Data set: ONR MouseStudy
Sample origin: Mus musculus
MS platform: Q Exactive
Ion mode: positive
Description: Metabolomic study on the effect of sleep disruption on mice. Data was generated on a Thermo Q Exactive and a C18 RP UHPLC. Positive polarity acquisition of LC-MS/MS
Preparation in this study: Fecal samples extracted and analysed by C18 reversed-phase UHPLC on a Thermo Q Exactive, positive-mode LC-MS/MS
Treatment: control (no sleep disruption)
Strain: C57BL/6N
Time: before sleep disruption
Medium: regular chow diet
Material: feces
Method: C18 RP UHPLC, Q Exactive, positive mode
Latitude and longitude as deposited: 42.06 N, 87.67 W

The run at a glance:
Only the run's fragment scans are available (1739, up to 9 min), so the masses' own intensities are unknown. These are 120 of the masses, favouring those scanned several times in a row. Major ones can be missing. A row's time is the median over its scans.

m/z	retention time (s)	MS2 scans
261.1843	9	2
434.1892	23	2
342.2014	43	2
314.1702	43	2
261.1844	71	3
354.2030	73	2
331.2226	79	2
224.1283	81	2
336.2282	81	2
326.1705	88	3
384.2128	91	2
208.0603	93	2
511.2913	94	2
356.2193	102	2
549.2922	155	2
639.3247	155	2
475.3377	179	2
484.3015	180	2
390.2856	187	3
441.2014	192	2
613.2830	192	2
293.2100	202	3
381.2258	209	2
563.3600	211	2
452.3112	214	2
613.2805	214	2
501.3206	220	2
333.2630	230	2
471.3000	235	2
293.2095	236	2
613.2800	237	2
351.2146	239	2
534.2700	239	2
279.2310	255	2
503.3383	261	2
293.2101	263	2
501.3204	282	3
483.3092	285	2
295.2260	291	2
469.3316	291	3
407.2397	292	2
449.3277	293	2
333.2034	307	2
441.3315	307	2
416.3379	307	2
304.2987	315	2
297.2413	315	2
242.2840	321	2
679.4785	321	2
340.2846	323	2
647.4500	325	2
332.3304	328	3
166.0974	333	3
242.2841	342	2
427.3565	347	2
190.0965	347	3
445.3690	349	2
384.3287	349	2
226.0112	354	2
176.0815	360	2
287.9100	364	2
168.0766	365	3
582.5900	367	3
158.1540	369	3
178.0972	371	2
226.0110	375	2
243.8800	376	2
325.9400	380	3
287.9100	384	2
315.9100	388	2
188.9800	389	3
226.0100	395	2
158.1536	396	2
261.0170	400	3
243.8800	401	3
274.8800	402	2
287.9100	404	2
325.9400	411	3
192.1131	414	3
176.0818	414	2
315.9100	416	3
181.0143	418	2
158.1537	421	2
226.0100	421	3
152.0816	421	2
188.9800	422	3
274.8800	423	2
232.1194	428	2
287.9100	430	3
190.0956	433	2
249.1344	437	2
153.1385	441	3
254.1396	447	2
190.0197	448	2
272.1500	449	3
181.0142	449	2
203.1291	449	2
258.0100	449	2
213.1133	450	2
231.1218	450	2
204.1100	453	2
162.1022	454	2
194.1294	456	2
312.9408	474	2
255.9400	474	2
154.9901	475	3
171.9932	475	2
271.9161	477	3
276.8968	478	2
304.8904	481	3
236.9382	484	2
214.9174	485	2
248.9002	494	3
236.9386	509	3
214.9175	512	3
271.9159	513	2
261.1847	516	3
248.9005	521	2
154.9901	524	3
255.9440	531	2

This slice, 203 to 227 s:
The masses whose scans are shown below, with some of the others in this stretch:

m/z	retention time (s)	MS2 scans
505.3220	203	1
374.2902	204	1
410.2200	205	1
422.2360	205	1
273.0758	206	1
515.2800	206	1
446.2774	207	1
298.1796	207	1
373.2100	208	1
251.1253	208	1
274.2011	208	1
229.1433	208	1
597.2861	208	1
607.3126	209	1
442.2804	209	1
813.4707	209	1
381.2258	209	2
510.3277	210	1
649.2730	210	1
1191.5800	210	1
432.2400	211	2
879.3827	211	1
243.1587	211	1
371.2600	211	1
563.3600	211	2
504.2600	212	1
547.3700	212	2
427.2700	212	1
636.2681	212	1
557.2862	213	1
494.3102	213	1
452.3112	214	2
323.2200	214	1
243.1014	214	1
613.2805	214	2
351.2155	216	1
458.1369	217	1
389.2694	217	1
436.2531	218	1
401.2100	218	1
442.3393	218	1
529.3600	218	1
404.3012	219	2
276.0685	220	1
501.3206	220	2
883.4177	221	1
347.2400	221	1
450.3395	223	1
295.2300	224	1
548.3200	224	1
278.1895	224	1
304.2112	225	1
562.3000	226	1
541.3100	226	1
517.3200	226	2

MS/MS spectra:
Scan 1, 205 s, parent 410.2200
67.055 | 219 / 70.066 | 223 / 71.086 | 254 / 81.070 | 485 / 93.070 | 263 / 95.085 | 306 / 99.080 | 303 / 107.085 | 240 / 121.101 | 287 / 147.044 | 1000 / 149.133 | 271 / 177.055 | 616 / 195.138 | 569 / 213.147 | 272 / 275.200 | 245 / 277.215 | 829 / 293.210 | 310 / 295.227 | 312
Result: By mass alone: 149.133 C11H17+, 121.101 C9H13+, 107.085 C8H11+, 95.085 C7H11+, 93.070 C7H9+, 81.070 C6H9+, 71.086 C5H11+, 70.066 C4H8N+, 67.055 C5H7+. Candidate ion formulas, none certain: C21H32NO7+ 0.17.

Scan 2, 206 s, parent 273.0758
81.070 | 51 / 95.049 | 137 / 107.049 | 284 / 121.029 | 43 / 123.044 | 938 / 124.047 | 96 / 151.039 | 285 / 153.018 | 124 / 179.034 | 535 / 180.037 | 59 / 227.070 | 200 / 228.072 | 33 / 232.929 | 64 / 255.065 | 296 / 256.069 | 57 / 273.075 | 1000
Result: [M+H]+ of C15H12O5; best candidate, uncertain: BIDD:ER0071, O=C1c2c(O)cc(O)cc2OCC1c1ccc(O)cc1. Confidence 0.52. Class: Isoflavonoids.
Structure candidates for C15H12O5 [M+H]+, most likely first: BIDD:ER0071, O=C1c2c(O)cc(O)cc2OCC1c1ccc(O)cc1 0.52 | 6-Hydroxydihydrodaidzein, O=C1c2cc(O)c(O)cc2OCC1c1ccc(O)cc1 0.18 | 8-Hydroxydihydrodaidzein, O=C1c2ccc(O)c(O)c2OCC1c1ccc(O)cc1 0.05 | 7,8-dihydroxy-3-(4-hydroxyphenyl)-3,4-dihydrochromen-2-one, O=C1Oc2c(ccc(O)c2O)CC1c1ccc(O)cc1 0.04 | not listed 0.21
Peak formulas, by exact mass: 95.049 C6H7O+ | 107.049 C7H7O+ | 121.029 C7H5O2+ | 123.044 C7H7O2+ | 151.039 C8H7O3+ | 153.018 C7H5O4+ | 179.034 C9H7O4+ (C6H6O lost) | 227.070 C14H11O3+ (CH2O2 lost) | 255.065 C15H11O4+ (H2O lost) | 273.075 C15H13O5+ precursor

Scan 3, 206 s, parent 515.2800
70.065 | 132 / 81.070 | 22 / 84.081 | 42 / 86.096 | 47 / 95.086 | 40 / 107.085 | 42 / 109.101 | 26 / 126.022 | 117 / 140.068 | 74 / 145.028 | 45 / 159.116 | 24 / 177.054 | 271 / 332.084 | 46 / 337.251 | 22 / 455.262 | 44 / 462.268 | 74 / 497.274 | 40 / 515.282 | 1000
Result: Precursor loses C2H4O2 to 455.262. By mass alone: 159.116 C12H15+, 109.101 C8H13+, 107.085 C8H11+, 95.086 C7H11+, 86.096 C5H12N+, 84.081 C5H10N+, 81.070 C6H9+, 70.065 C4H8N+.

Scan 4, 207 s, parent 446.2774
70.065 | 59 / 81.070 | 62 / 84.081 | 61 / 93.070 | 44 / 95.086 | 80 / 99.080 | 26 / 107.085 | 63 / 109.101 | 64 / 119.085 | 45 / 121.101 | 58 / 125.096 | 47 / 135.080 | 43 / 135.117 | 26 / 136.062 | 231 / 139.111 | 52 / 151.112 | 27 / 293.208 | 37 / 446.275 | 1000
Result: By mass alone: 135.117 C10H15+, 121.101 C9H13+, 119.085 C9H11+, 109.101 C8H13+, 107.085 C8H11+, 95.086 C7H11+, 93.070 C7H9+, 84.081 C5H10N+, 81.070 C6H9+, 70.065 C4H8N+.

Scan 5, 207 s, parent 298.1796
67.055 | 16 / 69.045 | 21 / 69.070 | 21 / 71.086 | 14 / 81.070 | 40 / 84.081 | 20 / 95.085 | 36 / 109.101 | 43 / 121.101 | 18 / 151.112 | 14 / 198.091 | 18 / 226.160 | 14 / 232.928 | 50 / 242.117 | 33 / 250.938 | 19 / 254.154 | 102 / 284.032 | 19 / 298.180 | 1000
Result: Tentative composition C19H24NO2+. Confidence 0.53.
Peak formulas, by exact mass: 67.055 C5H7+ | 69.070 C5H9+ | 71.086 C5H11+ | 81.070 C6H9+ | 84.081 C5H10N+ | 95.085 C7H11+ | 109.101 C8H13+ | 121.101 C9H13+ | 151.112 C10H15O+ | 198.091 C13H12NO+ | 226.160 C16H20N+ (C3H4O2 lost) | 242.117 C15H16NO2+ (C4H8 lost) | 254.154 C17H20NO+ (C2H4O lost) | 298.180 C19H24NO2+ precursor

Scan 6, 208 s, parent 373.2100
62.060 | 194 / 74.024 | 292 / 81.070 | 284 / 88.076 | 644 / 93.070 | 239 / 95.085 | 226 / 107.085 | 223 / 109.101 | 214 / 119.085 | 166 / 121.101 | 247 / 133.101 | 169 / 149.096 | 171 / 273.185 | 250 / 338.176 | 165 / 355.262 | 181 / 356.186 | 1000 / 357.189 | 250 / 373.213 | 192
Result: Candidate ion formulas, none certain: C21H29N2O4+ 0.54. Under C21H29N2O4+: assigned ions: 356.186 C21H26NO4+, 338.176 C21H24NO3+, 273.185 C18H25O2+, 149.096 C10H13O+, 133.101 C10H13+, 121.101 C9H13+, 119.085 C9H11+, 109.101 C8H13+, 107.085 C8H11+, 95.085 C7H11+, 93.070 C7H9+, 88.076 C4H10NO+, 81.070 C6H9+, 74.024 C2H4NO2+, 62.060 C2H8NO+.

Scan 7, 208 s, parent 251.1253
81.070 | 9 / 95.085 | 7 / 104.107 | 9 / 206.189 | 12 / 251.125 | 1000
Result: Composition C12H20NaO4+; not identified further. This scan alone may not settle the call.

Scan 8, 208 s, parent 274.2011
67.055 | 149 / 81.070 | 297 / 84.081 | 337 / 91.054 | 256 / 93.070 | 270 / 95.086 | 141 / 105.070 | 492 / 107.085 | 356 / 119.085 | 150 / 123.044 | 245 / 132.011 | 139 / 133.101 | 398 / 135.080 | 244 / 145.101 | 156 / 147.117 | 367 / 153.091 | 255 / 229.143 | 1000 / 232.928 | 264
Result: Composition C14H28NO4+; not identified further. This scan alone may not settle the call. Confidence 0.90.
Peak formulas, by exact mass: 67.055 C5H7+ | 81.070 C6H9+ | 91.054 C7H7+ | 93.070 C7H9+ | 95.086 C7H11+ | 105.070 C8H9+ | 107.085 C8H11+ | 119.085 C9H11+ | 123.044 C7H7O2+ | 133.101 C10H13+ | 135.080 C9H11O+ | 145.101 C11H13+ | 147.117 C11H15+ | 229.143 C12H21O4+ (C2H7N lost)

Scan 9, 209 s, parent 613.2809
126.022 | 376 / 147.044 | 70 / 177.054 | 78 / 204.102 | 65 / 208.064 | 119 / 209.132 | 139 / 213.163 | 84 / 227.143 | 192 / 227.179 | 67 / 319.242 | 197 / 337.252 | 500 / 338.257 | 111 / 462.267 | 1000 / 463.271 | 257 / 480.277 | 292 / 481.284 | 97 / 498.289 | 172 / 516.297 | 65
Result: [M+NH4]+ of C26H45NO10S2; a weak lead is 3-Sulfocholyltaurine, CC(CCC(=O)NCCS(=O)(=O)O)C1CCC2C3C(O)CC4CC(OS(=O)(=O)O)CCC4(C)C3CC(O)C12C or something close to it. Confidence 0.52. Class: Steroids and steroid derivatives.
Structure candidates for C26H45NO10S2 [M+NH4]+, most likely first: 3-Sulfocholyltaurine, CC(CCC(=O)NCCS(=O)(=O)O)C1CCC2C3C(O)CC4CC(OS(=O)(=O)O)CCC4(C)C3CC(O)C12C 0.28 | CC(CCC(=O)NCCS(=O)(=O)O)C1CCC2C3C(OS(=O)(=O)O)CC4CC(O)CCC4(C)C3CC(O)C12C 0.14 | CC(CCC(=O)NCCS(=O)(=O)O)C1CCC2C3C(O)CC4CC(O)CCC4(C)C3CC(OS(=O)(=O)O)C12C (in silico) 0.03 | not listed 0.55
Peak formulas, by exact mass: 126.022 C2H8NO3S+ | 147.044 C9H7O2+ | 177.054 C10H9O3+ | 204.102 C12H14NO2+ | 208.064 C7H14NO4S+ | 213.163 C16H21+ | 227.143 C16H19O+ | 227.179 C17H23+ | 481.284 C23H45O8S+ | 498.289 C23H48NO6S2+ | 516.297 C26H46NO7S+ (H3NO3S lost)

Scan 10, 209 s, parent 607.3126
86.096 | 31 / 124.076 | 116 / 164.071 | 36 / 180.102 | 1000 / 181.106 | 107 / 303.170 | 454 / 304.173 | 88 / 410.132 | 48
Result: Likely formula C33H42N4O7 ([M+H]+, ion C33H43N4O7+). Confidence 0.89. Class: Tetrapyrroles and derivatives.
Peak formulas, by exact mass: 124.076 C7H10NO+ | 180.102 C10H14NO2+ | 303.170 C17H23N2O3+ | 410.132 C21H20N3O6+

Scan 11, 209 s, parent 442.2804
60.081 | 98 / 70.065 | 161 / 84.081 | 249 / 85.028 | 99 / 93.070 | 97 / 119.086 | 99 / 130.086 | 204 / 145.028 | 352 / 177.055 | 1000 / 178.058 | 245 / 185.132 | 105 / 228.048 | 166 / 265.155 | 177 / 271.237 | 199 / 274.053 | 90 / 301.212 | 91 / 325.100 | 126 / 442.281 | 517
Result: By mass alone: 119.086 C9H11+, 93.070 C7H9+, 85.028 C4H5O2+, 84.081 C5H10N+, 70.065 C4H8N+, 60.081 C3H10N+.

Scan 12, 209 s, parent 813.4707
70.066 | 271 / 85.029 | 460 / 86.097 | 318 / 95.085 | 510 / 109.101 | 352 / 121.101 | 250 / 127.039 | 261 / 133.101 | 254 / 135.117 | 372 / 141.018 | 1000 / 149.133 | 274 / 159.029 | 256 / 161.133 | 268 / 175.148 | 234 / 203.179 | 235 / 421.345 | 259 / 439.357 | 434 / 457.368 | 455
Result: By mass alone: 161.133 C12H17+, 149.133 C11H17+, 135.117 C10H15+, 133.101 C10H13+, 121.101 C9H13+, 109.101 C8H13+, 95.085 C7H11+, 86.097 C5H12N+, 85.029 C4H5O2+, 70.066 C4H8N+.

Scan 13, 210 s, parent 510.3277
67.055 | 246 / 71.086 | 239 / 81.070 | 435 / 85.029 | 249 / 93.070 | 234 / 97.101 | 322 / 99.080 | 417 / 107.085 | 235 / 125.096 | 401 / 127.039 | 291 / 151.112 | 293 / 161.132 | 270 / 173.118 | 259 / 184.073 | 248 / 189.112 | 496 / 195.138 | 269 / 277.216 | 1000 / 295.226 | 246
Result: Likely formula C24H44O10 ([M+NH4]+, ion C24H48NO10+). Confidence 0.89.
Peak formulas, by exact mass: 67.055 C5H7+ | 71.086 C5H11+ | 81.070 C6H9+ | 85.029 C4H5O2+ | 93.070 C7H9+ | 97.101 C7H13+ | 99.080 C6H11O+ | 107.085 C8H11+ | 125.096 C8H13O+ | 127.039 C6H7O3+ | 151.112 C10H15O+ | 161.132 C12H17+ | 173.118 C9H17O3+ | 189.112 C9H17O4+ | 195.138 C12H19O2+ | 277.216 C18H29O2+

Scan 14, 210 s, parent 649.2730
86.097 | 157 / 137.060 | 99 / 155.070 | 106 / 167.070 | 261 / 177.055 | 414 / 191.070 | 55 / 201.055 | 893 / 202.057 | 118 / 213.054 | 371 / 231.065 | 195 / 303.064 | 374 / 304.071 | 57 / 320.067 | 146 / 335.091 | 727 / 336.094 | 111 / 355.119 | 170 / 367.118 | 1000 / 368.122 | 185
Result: Likely formula C35H40N2O10 ([M+H]+, ion C35H41N2O10+). Confidence 0.85.
Structure candidates for C35H40N2O10 [M+H]+, most likely first: COc1cc(C=CC(=O)NCCCCNC(=O)C=Cc2cc(OC)c3c(c2)C(CO)C(c2cc(OC)c(O)c(OC)c2)O3)ccc1O (in silico) 0.10 | not listed 0.90
Peak formulas, by exact mass: 86.097 C5H12N+ | 137.060 C8H9O2+ | 155.070 C8H11O3+ | 167.070 C9H11O3+ | 177.055 C10H9O3+ | 191.070 C11H11O3+ | 201.055 C12H9O3+ | 213.054 C13H9O3+ | 231.065 C13H11O4+ | 303.064 C19H11O4+ | 320.067 C19H12O5+• | 335.091 C20H15O5+ | 355.119 C20H19O6+ | 367.118 C21H19O6+

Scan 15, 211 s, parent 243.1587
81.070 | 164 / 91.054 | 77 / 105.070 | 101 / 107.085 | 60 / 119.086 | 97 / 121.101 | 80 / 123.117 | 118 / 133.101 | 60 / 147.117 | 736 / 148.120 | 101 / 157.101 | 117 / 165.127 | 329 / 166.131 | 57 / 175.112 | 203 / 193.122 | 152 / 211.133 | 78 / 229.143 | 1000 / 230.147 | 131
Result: Tentatively the lipid FA 12:2;O2 methyl ester (C13H22O4, [M+H]+). Confidence 0.54.
Peak formulas, by exact mass: 81.070 C6H9+ | 91.054 C7H7+ | 105.070 C8H9+ | 107.085 C8H11+ | 119.086 C9H11+ | 121.101 C9H13+ | 123.117 C9H15+ | 133.101 C10H13+ | 147.117 C11H15+ | 157.101 C12H13+ | 165.127 C11H17O+ (C2H6O3 lost) | 175.112 C12H15O+ | 193.122 C12H17O2+ | 211.133 C12H19O3+ (CH4O lost) | 229.143 C12H21O4+ (CH2 lost)

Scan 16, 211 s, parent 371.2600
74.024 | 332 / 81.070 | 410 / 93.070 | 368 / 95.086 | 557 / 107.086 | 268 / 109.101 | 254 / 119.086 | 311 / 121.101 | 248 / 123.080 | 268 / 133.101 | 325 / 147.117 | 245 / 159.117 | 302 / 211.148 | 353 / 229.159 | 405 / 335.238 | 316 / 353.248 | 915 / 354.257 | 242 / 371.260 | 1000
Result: Precursor loses 2 H2O to 335.238. By mass alone: 159.117 C12H15+, 147.117 C11H15+, 133.101 C10H13+, 121.101 C9H13+, 119.086 C9H11+, 109.101 C8H13+, 107.086 C8H11+, 95.086 C7H11+, 93.070 C7H9+, 81.070 C6H9+, 74.024 C2H4NO2+.

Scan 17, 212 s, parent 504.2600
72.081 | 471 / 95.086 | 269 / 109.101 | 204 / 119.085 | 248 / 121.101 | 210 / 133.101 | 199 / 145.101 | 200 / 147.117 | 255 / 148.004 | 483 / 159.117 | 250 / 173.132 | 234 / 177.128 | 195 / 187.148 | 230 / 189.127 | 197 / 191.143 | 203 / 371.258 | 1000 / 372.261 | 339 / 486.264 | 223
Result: Composition C24H42NO8S+; not identified further. Confidence 0.98. Class: Steroids and steroid derivatives.
Peak formulas, by exact mass: 95.086 C7H11+ | 109.101 C8H13+ | 119.085 C9H11+ | 121.101 C9H13+ | 133.101 C10H13+ | 145.101 C11H13+ | 147.117 C11H15+ | 159.117 C12H15+ | 173.132 C13H17+ | 177.128 C12H17O+ | 187.148 C14H19+ | 189.127 C13H17O+ | 191.143 C13H19O+

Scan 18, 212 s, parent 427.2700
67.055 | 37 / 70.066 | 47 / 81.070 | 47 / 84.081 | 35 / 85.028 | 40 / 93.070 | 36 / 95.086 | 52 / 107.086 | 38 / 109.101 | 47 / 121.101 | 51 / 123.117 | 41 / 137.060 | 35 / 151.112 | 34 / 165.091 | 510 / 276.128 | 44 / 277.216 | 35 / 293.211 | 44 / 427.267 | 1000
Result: By mass alone: 123.117 C9H15+, 121.101 C9H13+, 109.101 C8H13+, 107.086 C8H11+, 95.086 C7H11+, 93.070 C7H9+, 85.028 C4H5O2+, 84.081 C5H10N+, 81.070 C6H9+, 70.066 C4H8N+, 67.055 C5H7+. Candidate ion formulas, none certain: C24H35N4O3+ 0.10.

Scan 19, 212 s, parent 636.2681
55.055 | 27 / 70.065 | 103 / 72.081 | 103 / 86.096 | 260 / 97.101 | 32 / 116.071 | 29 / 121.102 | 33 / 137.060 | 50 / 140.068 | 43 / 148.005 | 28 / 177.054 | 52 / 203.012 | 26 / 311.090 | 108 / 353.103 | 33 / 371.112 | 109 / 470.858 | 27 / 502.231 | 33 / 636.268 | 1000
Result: By mass alone: 121.102 C9H13+, 116.071 C5H10NO2+, 97.101 C7H13+, 86.096 C5H12N+, 72.081 C4H10N+, 70.065 C4H8N+, 55.055 C4H7+.

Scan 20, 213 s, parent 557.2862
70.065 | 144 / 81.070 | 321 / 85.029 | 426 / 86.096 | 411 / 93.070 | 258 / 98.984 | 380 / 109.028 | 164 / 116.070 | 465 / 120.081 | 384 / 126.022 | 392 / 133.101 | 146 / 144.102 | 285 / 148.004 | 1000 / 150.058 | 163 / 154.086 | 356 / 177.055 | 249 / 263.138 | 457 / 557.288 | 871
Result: By mass alone: 133.101 C10H13+, 120.081 C8H10N+, 116.070 C5H10NO2+, 93.070 C7H9+, 86.096 C5H12N+, 85.029 C4H5O2+, 81.070 C6H9+, 70.065 C4H8N+.

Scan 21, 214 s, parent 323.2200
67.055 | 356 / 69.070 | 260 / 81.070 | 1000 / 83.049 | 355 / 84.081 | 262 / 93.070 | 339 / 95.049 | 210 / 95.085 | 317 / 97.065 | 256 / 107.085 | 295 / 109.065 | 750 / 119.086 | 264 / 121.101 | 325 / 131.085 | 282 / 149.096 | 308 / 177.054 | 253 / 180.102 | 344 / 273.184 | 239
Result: By mass alone: 131.085 C10H11+, 121.101 C9H13+, 119.086 C9H11+, 107.085 C8H11+, 95.085 C7H11+, 93.070 C7H9+, 84.081 C5H10N+, 81.070 C6H9+, 69.070 C5H9+, 67.055 C5H7+.

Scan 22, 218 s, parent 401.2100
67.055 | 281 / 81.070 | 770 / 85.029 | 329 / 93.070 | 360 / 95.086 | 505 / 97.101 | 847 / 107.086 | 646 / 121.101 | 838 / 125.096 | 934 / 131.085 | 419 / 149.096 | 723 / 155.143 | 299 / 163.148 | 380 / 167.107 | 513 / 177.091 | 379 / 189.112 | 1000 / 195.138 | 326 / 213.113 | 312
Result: By mass alone: 163.148 C12H19+, 131.085 C10H11+, 121.101 C9H13+, 107.086 C8H11+, 97.101 C7H13+, 95.086 C7H11+, 93.070 C7H9+, 85.029 C4H5O2+, 81.070 C6H9+, 67.055 C5H7+. Candidate ion formulas, none certain: C19H33N2O5S+ 0.21.

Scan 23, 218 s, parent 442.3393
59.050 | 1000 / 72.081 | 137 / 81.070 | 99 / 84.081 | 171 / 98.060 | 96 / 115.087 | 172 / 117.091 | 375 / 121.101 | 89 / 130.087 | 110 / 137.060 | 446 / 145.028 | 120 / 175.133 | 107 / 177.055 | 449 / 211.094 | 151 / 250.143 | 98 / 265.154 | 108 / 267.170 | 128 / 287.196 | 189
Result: [M+NH4]+ of C21H44O8, probably PPG (7), CC(O)COC(C)COC(C)COC(C)COC(C)COC(C)COC(C)CO. Confidence 0.80. Class: Organooxygen compounds.
Structure candidates for C21H44O8 [M+NH4]+, most likely first: PPG (7), CC(O)COC(C)COC(C)COC(C)COC(C)COC(C)COC(C)CO 0.80 | not listed 0.20
Peak formulas, by exact mass: 59.050 C3H7O+ | 81.070 C6H9+ | 117.091 C6H13O2+ | 121.101 C9H13+ | 137.060 C8H9O2+ | 175.133 C9H19O3+

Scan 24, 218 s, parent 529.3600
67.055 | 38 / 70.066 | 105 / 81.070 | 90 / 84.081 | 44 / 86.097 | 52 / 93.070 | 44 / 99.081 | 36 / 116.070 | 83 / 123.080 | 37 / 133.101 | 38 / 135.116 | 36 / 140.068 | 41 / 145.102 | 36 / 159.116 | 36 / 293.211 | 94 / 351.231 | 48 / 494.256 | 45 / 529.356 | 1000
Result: By mass alone: 145.102 C11H13+, 135.116 C10H15+, 133.101 C10H13+, 116.070 C5H10NO2+, 93.070 C7H9+, 86.097 C5H12N+, 84.081 C5H10N+, 81.070 C6H9+, 70.066 C4H8N+, 67.055 C5H7+.

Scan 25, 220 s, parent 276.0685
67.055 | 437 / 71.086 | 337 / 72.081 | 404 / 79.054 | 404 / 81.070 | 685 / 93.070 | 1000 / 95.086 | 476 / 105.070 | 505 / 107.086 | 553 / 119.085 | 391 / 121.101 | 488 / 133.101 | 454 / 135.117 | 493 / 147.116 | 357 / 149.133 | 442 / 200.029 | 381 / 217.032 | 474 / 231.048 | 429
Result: Tentative composition C14H14NO3S+. This scan alone may not settle the call. Confidence 0.89.
Peak formulas, by exact mass: 67.055 C5H7+ | 79.054 C6H7+ | 81.070 C6H9+ | 93.070 C7H9+ | 105.070 C8H9+ | 107.086 C8H11+ | 119.085 C9H11+ | 200.029 C12H8OS+• | 217.032 C12H9O2S+ (C2H5NO lost) | 231.048 C13H11O2S+ (CH3NO lost)

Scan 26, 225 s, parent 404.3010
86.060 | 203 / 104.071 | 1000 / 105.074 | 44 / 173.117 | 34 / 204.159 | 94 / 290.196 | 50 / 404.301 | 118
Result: Tentative composition C21H42NO6+. This scan alone may not settle the call. Confidence 0.68.
Peak formulas, by exact mass: 86.060 C4H8NO+ | 104.071 C4H10NO2+ | 204.159 C10H22NO3+ | 290.196 C14H28NO5+ | 404.301 C21H42NO6+ precursor

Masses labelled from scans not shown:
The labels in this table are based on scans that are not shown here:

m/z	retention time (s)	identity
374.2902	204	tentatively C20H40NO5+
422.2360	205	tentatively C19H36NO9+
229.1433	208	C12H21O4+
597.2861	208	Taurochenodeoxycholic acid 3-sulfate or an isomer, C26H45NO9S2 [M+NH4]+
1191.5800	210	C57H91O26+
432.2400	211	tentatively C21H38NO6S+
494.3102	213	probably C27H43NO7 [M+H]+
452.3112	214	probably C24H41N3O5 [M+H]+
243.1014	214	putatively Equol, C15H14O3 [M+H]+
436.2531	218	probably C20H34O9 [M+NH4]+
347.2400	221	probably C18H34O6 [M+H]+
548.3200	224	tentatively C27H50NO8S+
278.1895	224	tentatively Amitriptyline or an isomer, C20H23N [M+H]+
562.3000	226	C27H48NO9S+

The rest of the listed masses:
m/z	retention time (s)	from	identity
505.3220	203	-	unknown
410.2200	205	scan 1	unknown
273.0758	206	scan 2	tentatively BIDD:ER0071, C15H12O5 [M+H]+
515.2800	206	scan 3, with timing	probably [M+Na]+ of the molecule that gives 510.3277 (C24H44O10)
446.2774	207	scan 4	unknown
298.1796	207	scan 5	tentatively C19H24NO2+
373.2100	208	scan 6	unknown
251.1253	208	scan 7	probably C12H20NaO4+
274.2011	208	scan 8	probably C14H28NO4+
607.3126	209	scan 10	probably C33H42N4O7 [M+H]+
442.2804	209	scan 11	unknown
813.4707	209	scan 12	unknown
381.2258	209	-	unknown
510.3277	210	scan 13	probably C24H44O10 [M+NH4]+
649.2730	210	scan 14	probably C35H40N2O10 [M+H]+
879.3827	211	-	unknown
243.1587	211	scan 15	tentatively FA 12:2;O2 methyl ester, C13H22O4 [M+H]+
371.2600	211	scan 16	unknown
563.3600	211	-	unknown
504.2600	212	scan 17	C24H42NO8S+
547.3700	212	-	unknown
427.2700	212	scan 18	unknown
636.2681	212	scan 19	unknown
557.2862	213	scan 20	unknown
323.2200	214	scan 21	unknown
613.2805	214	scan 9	tentatively 3-Sulfocholyltaurine or an isomer, C26H45NO10S2 [M+NH4]+
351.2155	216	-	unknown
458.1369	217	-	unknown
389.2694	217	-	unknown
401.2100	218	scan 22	unknown
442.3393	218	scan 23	likely PPG (7), C21H44O8 [M+NH4]+, usually a lab contaminant
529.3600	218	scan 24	unknown
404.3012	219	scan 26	tentatively C21H42NO6+
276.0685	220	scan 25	tentatively C14H14NO3S+
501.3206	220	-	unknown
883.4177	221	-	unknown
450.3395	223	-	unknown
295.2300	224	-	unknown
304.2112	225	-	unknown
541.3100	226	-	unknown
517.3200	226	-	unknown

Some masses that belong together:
- At 210 s, 2 masses probably come from one molecule, C24H44O10: 510.3277 [M+NH4]+ and 515.2800 [M+Na]+.